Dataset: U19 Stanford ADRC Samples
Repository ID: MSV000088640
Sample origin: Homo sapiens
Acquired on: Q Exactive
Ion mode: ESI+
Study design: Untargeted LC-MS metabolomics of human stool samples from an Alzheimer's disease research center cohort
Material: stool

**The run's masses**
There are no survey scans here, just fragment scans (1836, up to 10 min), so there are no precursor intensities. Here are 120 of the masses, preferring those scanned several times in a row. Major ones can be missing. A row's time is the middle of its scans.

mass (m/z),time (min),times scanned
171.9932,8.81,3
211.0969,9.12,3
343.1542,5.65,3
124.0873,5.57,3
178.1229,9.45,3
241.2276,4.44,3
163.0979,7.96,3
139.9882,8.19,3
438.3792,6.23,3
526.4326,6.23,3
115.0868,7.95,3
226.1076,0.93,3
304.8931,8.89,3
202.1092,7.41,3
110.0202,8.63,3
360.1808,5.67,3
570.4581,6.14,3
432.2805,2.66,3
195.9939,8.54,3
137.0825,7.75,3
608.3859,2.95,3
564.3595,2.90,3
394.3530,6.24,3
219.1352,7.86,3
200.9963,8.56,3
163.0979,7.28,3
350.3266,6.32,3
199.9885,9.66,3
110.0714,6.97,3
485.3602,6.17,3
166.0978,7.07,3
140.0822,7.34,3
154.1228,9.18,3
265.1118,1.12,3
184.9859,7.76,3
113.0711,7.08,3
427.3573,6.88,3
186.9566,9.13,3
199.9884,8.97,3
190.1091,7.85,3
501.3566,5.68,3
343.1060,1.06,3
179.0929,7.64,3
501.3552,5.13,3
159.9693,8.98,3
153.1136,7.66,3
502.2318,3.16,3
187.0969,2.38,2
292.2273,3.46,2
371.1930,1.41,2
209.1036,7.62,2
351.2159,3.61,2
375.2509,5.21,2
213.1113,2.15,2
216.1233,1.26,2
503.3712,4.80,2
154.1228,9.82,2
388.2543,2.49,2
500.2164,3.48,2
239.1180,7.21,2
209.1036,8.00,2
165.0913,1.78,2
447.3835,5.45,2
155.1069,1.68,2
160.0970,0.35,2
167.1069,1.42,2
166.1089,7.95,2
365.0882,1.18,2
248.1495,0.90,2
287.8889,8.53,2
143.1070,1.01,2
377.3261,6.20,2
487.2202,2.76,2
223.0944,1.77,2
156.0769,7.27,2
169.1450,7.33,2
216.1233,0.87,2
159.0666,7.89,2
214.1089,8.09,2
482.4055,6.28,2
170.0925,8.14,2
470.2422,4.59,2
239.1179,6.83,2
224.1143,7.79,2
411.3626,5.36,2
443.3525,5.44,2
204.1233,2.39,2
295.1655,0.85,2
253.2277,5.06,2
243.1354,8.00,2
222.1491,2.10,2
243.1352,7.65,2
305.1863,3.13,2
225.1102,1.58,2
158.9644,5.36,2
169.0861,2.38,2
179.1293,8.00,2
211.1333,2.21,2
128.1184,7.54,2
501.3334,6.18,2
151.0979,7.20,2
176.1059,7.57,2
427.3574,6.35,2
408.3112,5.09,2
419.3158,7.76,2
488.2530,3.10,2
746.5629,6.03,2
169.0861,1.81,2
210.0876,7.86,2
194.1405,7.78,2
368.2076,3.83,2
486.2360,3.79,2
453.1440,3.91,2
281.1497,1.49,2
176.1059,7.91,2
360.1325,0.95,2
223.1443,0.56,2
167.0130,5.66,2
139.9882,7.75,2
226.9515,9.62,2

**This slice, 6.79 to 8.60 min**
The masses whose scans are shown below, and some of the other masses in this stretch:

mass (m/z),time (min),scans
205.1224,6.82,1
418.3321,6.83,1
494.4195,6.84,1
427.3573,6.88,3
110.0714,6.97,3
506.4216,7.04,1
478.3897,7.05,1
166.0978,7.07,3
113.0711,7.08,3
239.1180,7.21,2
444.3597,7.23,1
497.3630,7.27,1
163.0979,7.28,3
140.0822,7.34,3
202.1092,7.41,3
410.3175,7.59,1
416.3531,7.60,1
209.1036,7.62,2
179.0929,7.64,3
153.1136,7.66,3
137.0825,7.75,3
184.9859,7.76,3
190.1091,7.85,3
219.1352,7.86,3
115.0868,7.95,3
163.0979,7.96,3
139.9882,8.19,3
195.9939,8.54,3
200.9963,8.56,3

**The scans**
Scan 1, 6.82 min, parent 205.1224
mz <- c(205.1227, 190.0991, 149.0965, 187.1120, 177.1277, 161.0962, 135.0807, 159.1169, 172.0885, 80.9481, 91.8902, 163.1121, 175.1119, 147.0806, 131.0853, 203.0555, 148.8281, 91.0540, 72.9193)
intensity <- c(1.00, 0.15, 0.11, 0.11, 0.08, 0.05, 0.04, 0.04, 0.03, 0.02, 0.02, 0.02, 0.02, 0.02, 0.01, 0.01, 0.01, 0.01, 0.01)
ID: Composition C13H17O2+; not identified further.
Peak formulas, by exact mass: 205.1227 C13H17O2+ precursor; 190.0991 C12H14O2+•; 187.1120 C13H15O+ (loss of H2O); 177.1277 C12H17O+ (loss of CO); 175.1119 C12H15O+ (loss of CH2O); 172.0885 C12H12O+•; 163.1121 C11H15O+ (loss of C2H2O); 161.0962 C11H13O+ (loss of C2H4O); 159.1169 C12H15+ (loss of CH2O2); 149.0965 C10H13O+ (loss of C3H4O); 147.0806 C10H11O+ (loss of C3H6O); 135.0807 C9H11O+ (loss of C4H6O); 131.0853 C10H11+ (loss of C3H6O2); 91.0540 C7H7+ (loss of C6H10O2)

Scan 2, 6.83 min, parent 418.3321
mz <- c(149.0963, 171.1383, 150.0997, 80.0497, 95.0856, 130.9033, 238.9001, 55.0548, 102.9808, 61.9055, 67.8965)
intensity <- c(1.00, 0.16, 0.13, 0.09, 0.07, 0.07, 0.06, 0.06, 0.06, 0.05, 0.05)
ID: Composition C26H44NO3+; not identified further.
Peak formulas, by exact mass: 171.1383 C10H19O2+; 149.0963 C10H13O+; 95.0856 C7H11+; 80.0497 C5H6N+; 55.0548 C4H7+

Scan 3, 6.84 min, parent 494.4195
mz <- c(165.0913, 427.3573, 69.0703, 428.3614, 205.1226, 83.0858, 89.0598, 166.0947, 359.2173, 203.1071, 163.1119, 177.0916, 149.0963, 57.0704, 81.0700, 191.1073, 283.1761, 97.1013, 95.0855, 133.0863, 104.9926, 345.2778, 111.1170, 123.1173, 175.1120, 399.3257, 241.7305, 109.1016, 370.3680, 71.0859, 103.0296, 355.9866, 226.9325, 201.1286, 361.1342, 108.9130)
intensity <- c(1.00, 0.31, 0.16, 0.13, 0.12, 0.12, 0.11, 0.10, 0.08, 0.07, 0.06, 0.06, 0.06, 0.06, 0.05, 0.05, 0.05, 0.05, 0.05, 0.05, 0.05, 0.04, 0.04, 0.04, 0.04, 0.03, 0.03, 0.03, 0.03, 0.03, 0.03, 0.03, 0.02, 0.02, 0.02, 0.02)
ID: Likely formula C30H52O4 ([M+NH4]+, ion C30H56NO4+).
Peak formulas, by exact mass: 427.3573 C29H47O2+; 205.1226 C13H17O2+; 203.1071 C13H15O2+; 191.1073 C12H15O2+; 177.0916 C11H13O2+; 165.0913 C10H13O2+; 163.1119 C11H15O+; 149.0963 C10H13O+; 123.1173 C9H15+; 111.1170 C8H15+; 97.1013 C7H13+; 95.0855 C7H11+; 83.0858 C6H11+; 81.0700 C6H9+; 69.0703 C5H9+; 57.0704 C4H9+

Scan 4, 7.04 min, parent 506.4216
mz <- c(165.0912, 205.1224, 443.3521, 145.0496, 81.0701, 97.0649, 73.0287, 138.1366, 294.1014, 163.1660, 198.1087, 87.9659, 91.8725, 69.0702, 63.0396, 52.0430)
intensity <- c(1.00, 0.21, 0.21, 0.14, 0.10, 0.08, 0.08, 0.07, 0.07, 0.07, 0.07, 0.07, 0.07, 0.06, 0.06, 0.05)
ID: Best ion formula, uncertain: C31H56NO4+.
Structure candidates for C31H52O4 [M+NH4]+, most likely first: alpha-tocopheryloxyacetic acid, Cc1c(C)c2c(c(C)c1OCC(=O)O)CCC(C)(CCCC(C)CCCC(C)CCCC(C)C)O2, p=0.05; CC(=O)OC1Cc2c(C)c(O)c(C)c(C)c2OC1(C)CCCC(C)CCCC(C)CCCC(C)C, p=0.04; Cc1c(C)c2c(c(C)c1OCCCCCCC(=O)O)CCC(C)(CCCC(C)CCCC(C)C)O2, p=0.03; none of these, p=0.88
Peak formulas, by exact mass: 443.3521 C29H47O3+; 205.1224 C13H17O2+; 165.0912 C10H13O2+; 145.0496 C6H9O4+; 97.0649 C6H9O+; 81.0701 C6H9+; 73.0287 C3H5O2+; 69.0702 C5H9+

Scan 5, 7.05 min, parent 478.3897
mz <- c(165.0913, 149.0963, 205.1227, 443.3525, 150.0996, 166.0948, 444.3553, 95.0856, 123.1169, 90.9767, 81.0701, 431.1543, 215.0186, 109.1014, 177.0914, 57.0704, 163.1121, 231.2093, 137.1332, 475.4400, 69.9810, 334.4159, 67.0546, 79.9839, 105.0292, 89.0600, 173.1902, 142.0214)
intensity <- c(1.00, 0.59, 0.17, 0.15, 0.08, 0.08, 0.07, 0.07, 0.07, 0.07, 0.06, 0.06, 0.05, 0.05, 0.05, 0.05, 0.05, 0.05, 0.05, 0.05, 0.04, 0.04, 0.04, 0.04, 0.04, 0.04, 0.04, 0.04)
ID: Likely formula C29H48O4 ([M+NH4]+, ion C29H52NO4+).
Structure candidates for C29H48O4 [M+NH4]+, most likely first: 13'-carboxy-alpha-tocopherol, Cc1c(C)c2c(c(C)c1O)CCC(C)(CCCC(C)CCCC(C)CCCC(C)C(=O)O)O2, p=0.53; CCCC(Oc1c(C)c(C)c2c(c1C)CCC(C)(CCCC(C)CCCC(C)C)O2)C(=O)O, p=0.04; Cc1c(O)cc2c(c1C)OC(C)(CCCC(C)C(CCC(C)CCCC(C)C)C(=O)O)CC2, p=0.03; none of these, p=0.40
Peak formulas, by exact mass: 443.3525 C29H47O3+ (loss of H2O + NH3); 205.1227 C13H17O2+; 177.0914 C11H13O2+; 173.1902 C11H25O+; 165.0913 C10H13O2+; 163.1121 C11H15O+; 149.0963 C10H13O+; 137.1332 C10H17+; 123.1169 C9H15+; 109.1014 C8H13+; 95.0856 C7H11+; 81.0701 C6H9+; 67.0546 C5H7+; 57.0704 C4H9+

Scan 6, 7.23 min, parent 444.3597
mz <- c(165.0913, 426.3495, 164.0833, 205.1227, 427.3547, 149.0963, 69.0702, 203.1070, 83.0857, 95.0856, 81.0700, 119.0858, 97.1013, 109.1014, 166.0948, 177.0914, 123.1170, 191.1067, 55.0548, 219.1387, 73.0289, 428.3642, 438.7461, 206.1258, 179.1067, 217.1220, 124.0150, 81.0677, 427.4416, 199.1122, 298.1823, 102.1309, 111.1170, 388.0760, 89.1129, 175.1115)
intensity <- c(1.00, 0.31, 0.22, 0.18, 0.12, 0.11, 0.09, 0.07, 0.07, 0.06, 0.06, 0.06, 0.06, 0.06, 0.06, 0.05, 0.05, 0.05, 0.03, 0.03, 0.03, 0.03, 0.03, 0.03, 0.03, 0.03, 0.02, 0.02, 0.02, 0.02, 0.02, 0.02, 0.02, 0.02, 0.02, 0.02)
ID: Mass differences fit H2O to 426.3495. Tentative formulas, best first: C27H46N3O2+, score 0.73. The first would be C27H45N3O2 as [M+H]+. Assuming C27H46N3O2+: peaks explained: 426.3495 C27H44N3O+, 205.1227 C13H17O2+, 203.1070 C13H15O2+, 191.1067 C12H15O2+, 177.0914 C11H13O2+, 165.0913 C10H13O2+, 149.0963 C10H13O+, 123.1170 C9H15+, 119.0858 C9H11+, 109.1014 C8H13+, 97.1013 C7H13+, 95.0856 C7H11+, 83.0857 C6H11+, 81.0700 C6H9+, 69.0702 C5H9+.

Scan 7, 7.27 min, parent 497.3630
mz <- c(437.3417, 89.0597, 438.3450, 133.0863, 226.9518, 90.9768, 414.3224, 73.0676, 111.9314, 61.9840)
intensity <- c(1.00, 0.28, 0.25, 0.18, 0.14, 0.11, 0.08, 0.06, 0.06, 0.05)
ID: Best ion formula, uncertain: C30H50NaO4+.
Peak formulas, by exact mass: 437.3417 C30H45O2+

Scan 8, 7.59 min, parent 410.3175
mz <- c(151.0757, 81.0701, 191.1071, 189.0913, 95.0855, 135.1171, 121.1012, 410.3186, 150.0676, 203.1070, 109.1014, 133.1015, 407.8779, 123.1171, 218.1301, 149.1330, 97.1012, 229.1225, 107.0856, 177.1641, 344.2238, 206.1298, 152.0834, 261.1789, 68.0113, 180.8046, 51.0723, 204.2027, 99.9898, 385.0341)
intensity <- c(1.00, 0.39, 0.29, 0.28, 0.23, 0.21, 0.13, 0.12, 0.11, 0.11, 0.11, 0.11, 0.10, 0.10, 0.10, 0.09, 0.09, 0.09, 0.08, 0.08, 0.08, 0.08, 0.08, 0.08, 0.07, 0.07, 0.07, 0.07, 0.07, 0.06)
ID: Level 4: C28H42O2+.
Peak formulas, by exact mass: 410.3186 C28H42O2+ precursor; 229.1225 C15H17O2+ (loss of C13H25); 203.1070 C13H15O2+; 191.1071 C12H15O2+; 189.0913 C12H13O2+; 177.1641 C13H21+; 151.0757 C9H11O2+; 150.0676 C9H10O2+•; 149.1330 C11H17+; 135.1171 C10H15+; 133.1015 C10H13+; 123.1171 C9H15+; 121.1012 C9H13+; 109.1014 C8H13+; 107.0856 C8H11+; 97.1012 C7H13+; 95.0855 C7H11+; 81.0701 C6H9+

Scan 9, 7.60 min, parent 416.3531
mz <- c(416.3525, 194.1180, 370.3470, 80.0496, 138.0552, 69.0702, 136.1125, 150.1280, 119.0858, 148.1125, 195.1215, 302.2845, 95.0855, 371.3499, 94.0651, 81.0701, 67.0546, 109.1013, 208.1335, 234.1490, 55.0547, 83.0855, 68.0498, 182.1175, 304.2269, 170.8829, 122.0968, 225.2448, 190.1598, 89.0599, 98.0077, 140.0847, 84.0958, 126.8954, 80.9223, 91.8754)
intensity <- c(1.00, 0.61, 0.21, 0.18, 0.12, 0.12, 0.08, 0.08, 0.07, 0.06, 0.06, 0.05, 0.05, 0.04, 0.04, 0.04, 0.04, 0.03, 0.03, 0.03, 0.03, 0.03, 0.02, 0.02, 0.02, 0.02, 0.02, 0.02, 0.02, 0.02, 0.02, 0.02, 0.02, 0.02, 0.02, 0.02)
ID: Likely formula C27H45NO2 ([M+H]+, ion C27H46NO2+).
Peak formulas, by exact mass: 416.3525 C27H46NO2+ precursor; 370.3470 C26H44N+ (loss of CH2O2); 302.2845 C21H36N+ (loss of C6H10O2); 234.1490 C14H20NO2+ (loss of C13H26); 208.1335 C12H18NO2+; 194.1180 C11H16NO2+; 150.1280 C10H16N+; 148.1125 C10H14N+; 138.0552 C7H8NO2+; 136.1125 C9H14N+; 119.0858 C9H11+; 109.1013 C8H13+; 95.0855 C7H11+; 94.0651 C6H8N+; 83.0855 C6H11+; 81.0701 C6H9+; 80.0496 C5H6N+; 69.0702 C5H9+; 67.0546 C5H7+; 55.0547 C4H7+

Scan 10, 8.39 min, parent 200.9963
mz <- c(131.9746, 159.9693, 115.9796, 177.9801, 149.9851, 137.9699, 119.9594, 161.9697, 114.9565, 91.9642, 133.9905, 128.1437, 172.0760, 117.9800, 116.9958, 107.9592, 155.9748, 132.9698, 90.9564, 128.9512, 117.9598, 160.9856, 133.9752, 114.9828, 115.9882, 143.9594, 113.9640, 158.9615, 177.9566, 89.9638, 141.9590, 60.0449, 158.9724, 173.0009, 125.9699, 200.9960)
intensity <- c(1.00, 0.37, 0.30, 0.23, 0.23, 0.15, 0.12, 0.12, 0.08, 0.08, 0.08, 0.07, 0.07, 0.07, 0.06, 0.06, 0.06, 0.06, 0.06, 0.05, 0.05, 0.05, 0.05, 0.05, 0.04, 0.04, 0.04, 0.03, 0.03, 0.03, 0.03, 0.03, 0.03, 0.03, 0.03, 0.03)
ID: Reads as inorganic or metal-containing ion.

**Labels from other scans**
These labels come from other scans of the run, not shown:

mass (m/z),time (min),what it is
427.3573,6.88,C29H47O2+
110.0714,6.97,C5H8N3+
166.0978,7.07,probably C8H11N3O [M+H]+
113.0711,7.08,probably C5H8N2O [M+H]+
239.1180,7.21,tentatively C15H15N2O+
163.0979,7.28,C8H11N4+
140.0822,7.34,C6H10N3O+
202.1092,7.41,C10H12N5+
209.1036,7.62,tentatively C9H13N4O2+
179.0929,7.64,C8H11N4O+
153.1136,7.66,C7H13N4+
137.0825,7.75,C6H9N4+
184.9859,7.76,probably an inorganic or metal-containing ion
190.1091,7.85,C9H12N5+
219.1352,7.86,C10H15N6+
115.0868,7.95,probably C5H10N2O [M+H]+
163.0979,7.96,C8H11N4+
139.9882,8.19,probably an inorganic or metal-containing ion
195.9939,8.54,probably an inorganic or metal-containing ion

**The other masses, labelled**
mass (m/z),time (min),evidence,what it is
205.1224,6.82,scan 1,C13H17O2+
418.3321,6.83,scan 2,C26H44NO3+
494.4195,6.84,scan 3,probably C30H52O4 [M+NH4]+
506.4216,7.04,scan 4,tentatively C31H56NO4+
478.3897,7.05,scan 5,probably C29H48O4 [M+NH4]+
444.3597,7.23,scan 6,unlabelled
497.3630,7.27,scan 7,tentatively C30H50NaO4+
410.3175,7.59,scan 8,C28H42O2+
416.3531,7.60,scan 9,probably C27H45NO2 [M+H]+
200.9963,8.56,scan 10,probably an inorganic or metal-containing ion